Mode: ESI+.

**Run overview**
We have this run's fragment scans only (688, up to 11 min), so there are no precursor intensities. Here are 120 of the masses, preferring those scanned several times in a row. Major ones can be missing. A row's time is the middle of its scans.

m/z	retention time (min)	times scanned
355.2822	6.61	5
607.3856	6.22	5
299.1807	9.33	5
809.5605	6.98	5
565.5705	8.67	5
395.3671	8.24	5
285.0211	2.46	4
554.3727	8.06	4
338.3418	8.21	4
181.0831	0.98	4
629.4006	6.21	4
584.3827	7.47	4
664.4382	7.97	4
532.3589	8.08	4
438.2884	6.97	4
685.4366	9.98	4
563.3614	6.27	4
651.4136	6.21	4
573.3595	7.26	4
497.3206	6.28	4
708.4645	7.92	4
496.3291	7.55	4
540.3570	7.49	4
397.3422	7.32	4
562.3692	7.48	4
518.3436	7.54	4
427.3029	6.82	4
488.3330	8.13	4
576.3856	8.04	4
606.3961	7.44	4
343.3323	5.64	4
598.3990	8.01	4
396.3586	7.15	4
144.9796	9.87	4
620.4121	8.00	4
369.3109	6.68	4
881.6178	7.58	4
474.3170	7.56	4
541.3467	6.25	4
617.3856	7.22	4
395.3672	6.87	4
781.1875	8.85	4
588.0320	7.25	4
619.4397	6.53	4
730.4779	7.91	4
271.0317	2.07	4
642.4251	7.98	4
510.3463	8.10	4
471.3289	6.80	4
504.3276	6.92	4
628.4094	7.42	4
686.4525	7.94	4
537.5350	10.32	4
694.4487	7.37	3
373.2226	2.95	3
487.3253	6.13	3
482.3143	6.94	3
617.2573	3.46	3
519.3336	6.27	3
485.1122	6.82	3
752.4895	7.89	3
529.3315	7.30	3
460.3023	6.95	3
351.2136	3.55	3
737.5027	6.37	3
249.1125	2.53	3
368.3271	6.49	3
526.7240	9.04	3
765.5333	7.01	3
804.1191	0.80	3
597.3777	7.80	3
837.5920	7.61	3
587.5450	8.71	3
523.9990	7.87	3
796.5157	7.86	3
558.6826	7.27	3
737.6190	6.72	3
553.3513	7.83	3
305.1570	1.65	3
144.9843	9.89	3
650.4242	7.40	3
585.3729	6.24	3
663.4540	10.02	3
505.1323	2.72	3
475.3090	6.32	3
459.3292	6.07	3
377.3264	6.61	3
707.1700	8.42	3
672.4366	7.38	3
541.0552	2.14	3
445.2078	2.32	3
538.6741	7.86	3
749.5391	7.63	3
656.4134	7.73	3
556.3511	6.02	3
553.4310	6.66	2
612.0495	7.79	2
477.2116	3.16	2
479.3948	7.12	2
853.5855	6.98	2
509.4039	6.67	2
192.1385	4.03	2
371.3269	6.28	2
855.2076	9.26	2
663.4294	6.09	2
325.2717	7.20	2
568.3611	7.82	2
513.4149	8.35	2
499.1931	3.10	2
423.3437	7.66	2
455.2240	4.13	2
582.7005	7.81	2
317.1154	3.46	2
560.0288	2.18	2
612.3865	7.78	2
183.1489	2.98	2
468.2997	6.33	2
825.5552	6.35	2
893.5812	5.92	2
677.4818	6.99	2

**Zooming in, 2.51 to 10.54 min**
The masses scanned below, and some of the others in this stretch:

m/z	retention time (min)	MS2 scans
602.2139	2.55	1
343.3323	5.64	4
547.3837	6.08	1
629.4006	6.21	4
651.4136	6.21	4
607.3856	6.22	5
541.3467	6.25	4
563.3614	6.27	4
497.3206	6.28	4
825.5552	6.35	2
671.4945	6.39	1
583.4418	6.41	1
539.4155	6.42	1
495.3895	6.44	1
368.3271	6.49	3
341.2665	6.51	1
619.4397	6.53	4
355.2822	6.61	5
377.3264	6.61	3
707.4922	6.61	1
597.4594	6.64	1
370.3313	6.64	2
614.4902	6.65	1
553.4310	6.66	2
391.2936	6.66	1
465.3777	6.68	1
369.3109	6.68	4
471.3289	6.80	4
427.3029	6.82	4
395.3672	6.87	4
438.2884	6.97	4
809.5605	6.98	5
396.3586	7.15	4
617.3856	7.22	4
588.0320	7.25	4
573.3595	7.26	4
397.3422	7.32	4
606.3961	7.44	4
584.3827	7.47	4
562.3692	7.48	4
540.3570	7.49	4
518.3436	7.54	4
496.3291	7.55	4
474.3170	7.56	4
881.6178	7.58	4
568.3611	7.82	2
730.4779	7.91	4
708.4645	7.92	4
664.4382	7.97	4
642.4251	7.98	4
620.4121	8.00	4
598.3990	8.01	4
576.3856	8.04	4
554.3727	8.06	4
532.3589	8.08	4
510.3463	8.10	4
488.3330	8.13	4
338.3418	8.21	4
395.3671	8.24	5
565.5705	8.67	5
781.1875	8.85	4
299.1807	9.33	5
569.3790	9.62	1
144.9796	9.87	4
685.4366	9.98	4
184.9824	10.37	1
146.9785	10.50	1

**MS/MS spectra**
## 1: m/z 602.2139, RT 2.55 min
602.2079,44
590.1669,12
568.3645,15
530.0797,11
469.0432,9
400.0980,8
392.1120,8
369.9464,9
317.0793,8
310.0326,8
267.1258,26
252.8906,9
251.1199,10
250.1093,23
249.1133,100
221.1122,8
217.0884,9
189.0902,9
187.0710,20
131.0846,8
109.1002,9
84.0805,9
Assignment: Small ions: 131.0846 C10H11+, 84.0805 C5H10N+. No formula scored well. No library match.

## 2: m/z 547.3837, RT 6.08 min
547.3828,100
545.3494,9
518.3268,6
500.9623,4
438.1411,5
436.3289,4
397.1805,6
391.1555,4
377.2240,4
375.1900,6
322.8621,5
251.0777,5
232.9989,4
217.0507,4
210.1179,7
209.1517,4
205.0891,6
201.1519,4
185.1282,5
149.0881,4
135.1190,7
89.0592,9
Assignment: Tentative composition C27H56NaO9+. Another ion of the same compound would help confirm this.

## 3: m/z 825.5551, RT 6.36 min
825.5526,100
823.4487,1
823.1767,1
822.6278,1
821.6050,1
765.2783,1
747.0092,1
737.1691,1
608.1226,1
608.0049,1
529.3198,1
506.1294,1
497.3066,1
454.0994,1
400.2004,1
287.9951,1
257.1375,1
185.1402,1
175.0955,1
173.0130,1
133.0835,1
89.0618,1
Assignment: Tentative composition C40H82NaO15+. Another ion of the same compound would help confirm this.

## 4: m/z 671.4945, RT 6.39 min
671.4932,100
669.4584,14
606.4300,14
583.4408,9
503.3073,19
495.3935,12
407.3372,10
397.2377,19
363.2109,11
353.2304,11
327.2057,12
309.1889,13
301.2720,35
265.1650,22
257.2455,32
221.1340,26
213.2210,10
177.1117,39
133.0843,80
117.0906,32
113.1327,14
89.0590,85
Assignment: Ion C34H71O12+, likely [M+H]+ of C34H70O12; structure open. Estimated probability 0.80. Likely class: Organooxygen compounds.
Candidates for C34H70O12 [M+H]+, with the chance of each:
  CCCCCCCCCCCCOCCOCCOCCOCCOCCOCCOCCOCCOCCOCCOCCO 0.43
  CCCCCCCOCCOCCOCCOCCOCCOCCOCCOCCOCCOCCOCCOCCCCC 0.08
  CCCCCCCCCOCCOCCOCCOCCOCCOCCOCCOCCOCCOCCOCCOCCC 0.03
  none of these 0.46
Fragment ions:
  89.0590 C4H9O2+
  113.1327 C8H17+
  117.0906 C6H13O2+
  177.1117 C8H17O4+
  213.2210 C14H29O+
  265.1650 C12H25O6+
  301.2720 C18H37O3+
  309.1889 C14H29O7+
  353.2304 C20H33O5+
  407.3372 C22H47O6+
  503.3073 C22H47O12+
  583.4408 C30H63O10+ (loss of C4H8O2)
  671.4932 C34H71O12+ precursor

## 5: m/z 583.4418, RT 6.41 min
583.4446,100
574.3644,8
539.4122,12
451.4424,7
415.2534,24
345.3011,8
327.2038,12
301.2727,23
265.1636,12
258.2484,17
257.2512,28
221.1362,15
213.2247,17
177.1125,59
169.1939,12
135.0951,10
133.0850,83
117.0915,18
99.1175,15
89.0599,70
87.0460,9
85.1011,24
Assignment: Ranked ion formulas (unconfirmed): C30H63O10+ 0.65. The first would be C30H62O10 as [M+H]+. If C30H63O10+: fragments: 539.4122 C28H59O9+, 415.2534 C18H39O10+, 301.2727 C18H37O3+, 265.1636 C12H25O6+, 177.1125 C8H17O4+, 169.1939 C12H25+, 133.0850 C6H13O3+, 117.0915 C6H13O2+, 99.1175 C7H15+, 89.0599 C4H9O2+, 85.1011 C6H13+. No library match.

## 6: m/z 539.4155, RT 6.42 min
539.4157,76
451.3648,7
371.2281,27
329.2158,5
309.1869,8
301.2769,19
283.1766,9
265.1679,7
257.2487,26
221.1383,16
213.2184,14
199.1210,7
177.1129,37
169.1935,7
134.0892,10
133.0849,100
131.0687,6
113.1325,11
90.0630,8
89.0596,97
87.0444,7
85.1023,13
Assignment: Ion C28H59O9+, likely [M+H]+ of C28H58O9; structure open. Another ion of the same compound would help confirm this. Estimated probability 0.71.
Fragment ions:
  87.0444 C4H7O2+
  89.0596 C4H9O2+
  113.1325 C8H17+
  133.0849 C6H13O3+
  221.1383 C10H21O5+
  371.2281 C16H35O9+
  539.4157 C28H59O9+ precursor

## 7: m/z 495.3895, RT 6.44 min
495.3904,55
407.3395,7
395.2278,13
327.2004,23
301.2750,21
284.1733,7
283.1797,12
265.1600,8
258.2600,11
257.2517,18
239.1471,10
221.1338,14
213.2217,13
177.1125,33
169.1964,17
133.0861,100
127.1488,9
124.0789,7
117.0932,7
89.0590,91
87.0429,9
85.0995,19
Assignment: Tentative composition C26H55O8+. Another ion of the same compound would help confirm this. Estimated probability 0.86.
Fragment ions:
  87.0429 C4H7O2+
  89.0590 C4H9O2+
  127.1488 C9H19+
  133.0861 C6H13O3+
  177.1125 C8H17O4+
  213.2217 C14H29O+
  327.2004 C14H31O8+
  495.3904 C26H55O8+ precursor

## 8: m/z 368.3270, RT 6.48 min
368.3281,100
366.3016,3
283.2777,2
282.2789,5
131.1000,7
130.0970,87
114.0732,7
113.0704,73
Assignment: Tentative composition C21H42N3O2+. Another ion of the same compound would help confirm this. Estimated probability 0.88.
Fragment ions:
  113.0704 C5H9N2O+
  130.0970 C5H12N3O+
  282.2789 C18H36NO+ (loss of C3H6N2O)
  368.3281 C21H42N3O2+ precursor

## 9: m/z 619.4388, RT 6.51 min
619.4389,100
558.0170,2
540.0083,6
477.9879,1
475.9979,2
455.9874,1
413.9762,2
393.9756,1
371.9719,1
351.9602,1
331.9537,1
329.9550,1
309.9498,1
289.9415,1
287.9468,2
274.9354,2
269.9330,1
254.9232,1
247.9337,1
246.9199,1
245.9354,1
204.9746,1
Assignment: Tentative composition C31H64NaO10+. Another ion of the same compound would help confirm this.

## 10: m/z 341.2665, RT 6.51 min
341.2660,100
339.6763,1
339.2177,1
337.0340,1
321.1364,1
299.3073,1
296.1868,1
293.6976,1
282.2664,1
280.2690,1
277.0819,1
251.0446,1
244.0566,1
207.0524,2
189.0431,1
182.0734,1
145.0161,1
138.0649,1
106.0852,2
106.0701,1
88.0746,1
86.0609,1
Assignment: The ion is C18H38NaO4+. Another ion of the same compound would help confirm this.

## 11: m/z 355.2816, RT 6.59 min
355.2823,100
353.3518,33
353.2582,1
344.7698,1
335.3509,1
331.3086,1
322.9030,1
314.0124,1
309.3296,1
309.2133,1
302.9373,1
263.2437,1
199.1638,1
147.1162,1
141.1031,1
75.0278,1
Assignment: The ion is C19H40NaO4+. Another ion of the same compound would help confirm this.

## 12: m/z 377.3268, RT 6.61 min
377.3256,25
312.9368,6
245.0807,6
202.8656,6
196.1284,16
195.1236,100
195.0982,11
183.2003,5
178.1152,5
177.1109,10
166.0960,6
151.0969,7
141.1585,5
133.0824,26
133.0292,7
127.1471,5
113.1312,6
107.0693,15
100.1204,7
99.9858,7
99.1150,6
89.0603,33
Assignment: Tentative composition C21H45O5+. This scan alone may not settle the call.

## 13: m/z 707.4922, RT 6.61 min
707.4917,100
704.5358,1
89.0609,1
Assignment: Tentative composition C35H72NaO12+. Another ion of the same compound would help confirm this.

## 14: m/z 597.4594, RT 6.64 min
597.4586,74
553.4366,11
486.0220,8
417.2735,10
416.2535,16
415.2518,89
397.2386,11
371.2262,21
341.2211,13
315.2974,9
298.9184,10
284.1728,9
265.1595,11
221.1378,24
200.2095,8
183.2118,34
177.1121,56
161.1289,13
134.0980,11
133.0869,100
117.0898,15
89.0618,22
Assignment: Tentative composition C31H65O10+. This scan alone may not settle the call.

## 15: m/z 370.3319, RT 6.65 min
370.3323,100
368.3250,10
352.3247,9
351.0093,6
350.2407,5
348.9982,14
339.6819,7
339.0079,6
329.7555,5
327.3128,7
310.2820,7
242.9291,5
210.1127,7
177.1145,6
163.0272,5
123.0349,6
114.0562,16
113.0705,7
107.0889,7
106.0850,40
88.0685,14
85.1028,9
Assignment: Tentative composition C22H44NO3+.

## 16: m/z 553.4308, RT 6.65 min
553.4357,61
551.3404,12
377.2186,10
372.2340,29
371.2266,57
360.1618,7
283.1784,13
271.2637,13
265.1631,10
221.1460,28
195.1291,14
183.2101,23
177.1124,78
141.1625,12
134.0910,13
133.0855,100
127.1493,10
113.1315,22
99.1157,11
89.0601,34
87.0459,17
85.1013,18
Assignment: Ranked ion formulas (unconfirmed): C29H61O9+ 0.51. The first would be C29H60O9 as [M+H]+. If C29H61O9+: peaks explained: 371.2266 C16H35O9+, 271.2637 C17H35O2+, 265.1631 C12H25O6+, 183.2101 C13H27+, 177.1124 C8H17O4+, 133.0855 C6H13O3+, 113.1315 C8H17+, 99.1157 C7H15+, 89.0601 C4H9O2+, 85.1013 C6H13+. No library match.

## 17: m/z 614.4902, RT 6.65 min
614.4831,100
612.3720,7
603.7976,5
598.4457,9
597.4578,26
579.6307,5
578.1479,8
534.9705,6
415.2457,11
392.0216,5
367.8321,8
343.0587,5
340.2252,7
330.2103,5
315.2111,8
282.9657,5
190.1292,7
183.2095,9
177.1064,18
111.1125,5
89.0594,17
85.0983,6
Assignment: Small ions: 89.0594 C4H9O2+. No formula scored well. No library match.

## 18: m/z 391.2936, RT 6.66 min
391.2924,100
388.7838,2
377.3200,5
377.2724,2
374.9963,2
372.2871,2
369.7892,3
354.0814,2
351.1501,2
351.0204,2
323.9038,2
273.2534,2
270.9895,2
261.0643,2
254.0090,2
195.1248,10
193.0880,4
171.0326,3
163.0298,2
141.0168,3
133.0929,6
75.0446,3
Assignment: Tentative composition C21H40N2NaO3+. Another ion of the same compound would help confirm this.

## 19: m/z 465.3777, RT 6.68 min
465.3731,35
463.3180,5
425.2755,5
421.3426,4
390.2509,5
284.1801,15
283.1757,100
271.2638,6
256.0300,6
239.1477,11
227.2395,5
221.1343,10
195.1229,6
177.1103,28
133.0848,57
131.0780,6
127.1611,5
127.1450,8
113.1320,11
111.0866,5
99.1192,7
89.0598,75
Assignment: Ion C25H53O7+, likely [M+H]+ of C25H52O7; structure open. This scan alone may not settle the call. Estimated probability 0.82.
Candidates for C25H52O7 [M+H]+, with the chance of each:
  CCCCCCCCCCCCCOCCOCCOCCOCCOCCOCCO 0.31
  CCCCCCCC(CCCCC)OCCOCCOCCOCCOCCOCCO 0.03
  CCCCCCC(CCCCC)COCCOCCOCCOCCOCCOCCO 0.03
  CCCCCCCCC(CCCC)OCCOCCOCCOCCOCCOCCO 0.03
  CCCCCCCOCCOCCOCCOCCOCCOCCOCCCCCC 0.03
  none of these 0.57
Fragment ions:
  113.1320 C8H17+
  195.1229 C8H19O5+
  239.1477 C10H23O6+
  271.2638 C17H35O2+
  283.1757 C12H27O7+
  465.3731 C25H53O7+ precursor

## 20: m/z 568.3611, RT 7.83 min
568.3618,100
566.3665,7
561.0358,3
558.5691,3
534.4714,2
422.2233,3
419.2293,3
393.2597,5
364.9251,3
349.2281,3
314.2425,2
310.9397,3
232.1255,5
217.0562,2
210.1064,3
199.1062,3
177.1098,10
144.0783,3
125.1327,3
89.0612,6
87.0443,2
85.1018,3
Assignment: Small ions: 125.1327 C9H17+, 87.0443 C4H7O2+, 85.1018 C6H13+. No formula scored well. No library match.

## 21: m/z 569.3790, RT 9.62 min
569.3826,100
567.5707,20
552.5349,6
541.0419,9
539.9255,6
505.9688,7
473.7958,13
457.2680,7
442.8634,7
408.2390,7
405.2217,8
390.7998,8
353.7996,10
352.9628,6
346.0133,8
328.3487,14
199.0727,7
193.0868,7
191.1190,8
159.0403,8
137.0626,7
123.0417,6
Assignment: Tentative composition C33H54NaO6+. Another ion of the same compound would help confirm this.

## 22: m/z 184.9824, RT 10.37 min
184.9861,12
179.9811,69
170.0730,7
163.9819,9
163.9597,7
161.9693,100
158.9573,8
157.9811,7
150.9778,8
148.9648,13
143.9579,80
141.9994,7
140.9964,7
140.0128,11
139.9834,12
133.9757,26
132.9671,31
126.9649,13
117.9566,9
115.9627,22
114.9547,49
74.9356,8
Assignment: Reads as inorganic or metal-containing ion. Estimated probability 0.80.

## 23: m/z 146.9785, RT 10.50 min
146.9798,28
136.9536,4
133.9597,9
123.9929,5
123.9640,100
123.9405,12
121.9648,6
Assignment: Reads as inorganic or metal-containing ion. Estimated probability 0.80.

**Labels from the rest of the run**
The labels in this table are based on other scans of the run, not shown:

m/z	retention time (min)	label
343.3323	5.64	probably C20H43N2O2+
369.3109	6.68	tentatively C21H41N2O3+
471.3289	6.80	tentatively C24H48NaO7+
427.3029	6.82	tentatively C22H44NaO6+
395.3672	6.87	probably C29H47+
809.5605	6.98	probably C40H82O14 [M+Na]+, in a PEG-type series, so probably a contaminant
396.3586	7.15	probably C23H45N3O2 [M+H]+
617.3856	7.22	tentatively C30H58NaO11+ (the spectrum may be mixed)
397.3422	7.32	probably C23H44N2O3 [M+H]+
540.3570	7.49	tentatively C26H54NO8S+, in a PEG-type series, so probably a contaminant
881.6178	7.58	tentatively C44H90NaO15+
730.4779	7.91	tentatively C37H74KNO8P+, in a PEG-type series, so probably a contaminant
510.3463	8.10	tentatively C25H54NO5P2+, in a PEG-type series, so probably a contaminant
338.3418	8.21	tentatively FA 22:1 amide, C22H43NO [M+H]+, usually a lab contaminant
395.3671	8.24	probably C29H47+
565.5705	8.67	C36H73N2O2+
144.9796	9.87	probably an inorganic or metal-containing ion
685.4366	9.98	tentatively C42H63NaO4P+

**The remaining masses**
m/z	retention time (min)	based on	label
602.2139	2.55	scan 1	not assigned
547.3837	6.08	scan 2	tentatively C27H56NaO9+
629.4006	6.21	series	likely an ethoxylated polymer, one of a series 44.026 Da apart in neutral mass
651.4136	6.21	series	likely an ethoxylated polymer, one of a series 44.026 Da apart in neutral mass
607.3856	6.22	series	likely an ethoxylated polymer, one of a series 44.026 Da apart in neutral mass
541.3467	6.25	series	likely an ethoxylated polymer, one of a series 44.026 Da apart in neutral mass
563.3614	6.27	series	likely an ethoxylated polymer, one of a series 44.026 Da apart in neutral mass
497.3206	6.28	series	likely an ethoxylated polymer, one of a series 44.026 Da apart in neutral mass
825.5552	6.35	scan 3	tentatively C40H82NaO15+
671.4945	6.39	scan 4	probably C34H70O12 [M+H]+
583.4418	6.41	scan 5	not assigned
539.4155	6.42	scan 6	probably C28H58O9 [M+H]+
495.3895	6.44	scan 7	tentatively C26H55O8+
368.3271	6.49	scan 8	tentatively C21H42N3O2+
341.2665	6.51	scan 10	probably C18H38NaO4+
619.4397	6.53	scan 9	tentatively C31H64NaO10+
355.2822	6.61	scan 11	probably C19H40NaO4+
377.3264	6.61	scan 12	tentatively C21H45O5+
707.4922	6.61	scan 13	tentatively C35H72NaO12+
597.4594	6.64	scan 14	tentatively C31H65O10+
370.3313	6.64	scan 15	tentatively C22H44NO3+
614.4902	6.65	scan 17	not assigned
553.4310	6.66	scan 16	not assigned
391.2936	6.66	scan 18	tentatively C21H40N2NaO3+
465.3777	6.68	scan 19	probably C25H52O7 [M+H]+
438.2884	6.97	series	likely an ethoxylated polymer, one of a series 44.026 Da apart in neutral mass
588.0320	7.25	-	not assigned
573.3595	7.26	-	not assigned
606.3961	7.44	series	likely an ethoxylated polymer, one of a series 44.026 Da apart in neutral mass
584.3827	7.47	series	likely an ethoxylated polymer, one of a series 44.026 Da apart in neutral mass
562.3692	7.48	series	likely an ethoxylated polymer, one of a series 44.026 Da apart in neutral mass
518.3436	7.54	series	likely an ethoxylated polymer, one of a series 44.026 Da apart in neutral mass
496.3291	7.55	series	likely an ethoxylated polymer, one of a series 44.026 Da apart in neutral mass
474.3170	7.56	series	likely an ethoxylated polymer, one of a series 44.026 Da apart in neutral mass
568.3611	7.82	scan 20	not assigned
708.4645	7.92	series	likely an ethoxylated polymer, one of a series 44.026 Da apart in neutral mass
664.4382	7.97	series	likely an ethoxylated polymer, one of a series 44.026 Da apart in neutral mass
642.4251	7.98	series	likely an ethoxylated polymer, one of a series 44.026 Da apart in neutral mass
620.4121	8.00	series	likely an ethoxylated polymer, one of a series 44.026 Da apart in neutral mass
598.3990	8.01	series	likely an ethoxylated polymer, one of a series 44.026 Da apart in neutral mass
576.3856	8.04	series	likely an ethoxylated polymer, one of a series 44.026 Da apart in neutral mass
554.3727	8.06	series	likely an ethoxylated polymer, one of a series 44.026 Da apart in neutral mass
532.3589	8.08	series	likely an ethoxylated polymer, one of a series 44.026 Da apart in neutral mass
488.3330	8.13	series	likely an ethoxylated polymer, one of a series 44.026 Da apart in neutral mass
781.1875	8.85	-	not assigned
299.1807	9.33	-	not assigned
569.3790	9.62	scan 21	tentatively C33H54NaO6+
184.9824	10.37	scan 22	probably an inorganic or metal-containing ion
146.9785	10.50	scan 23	probably an inorganic or metal-containing ion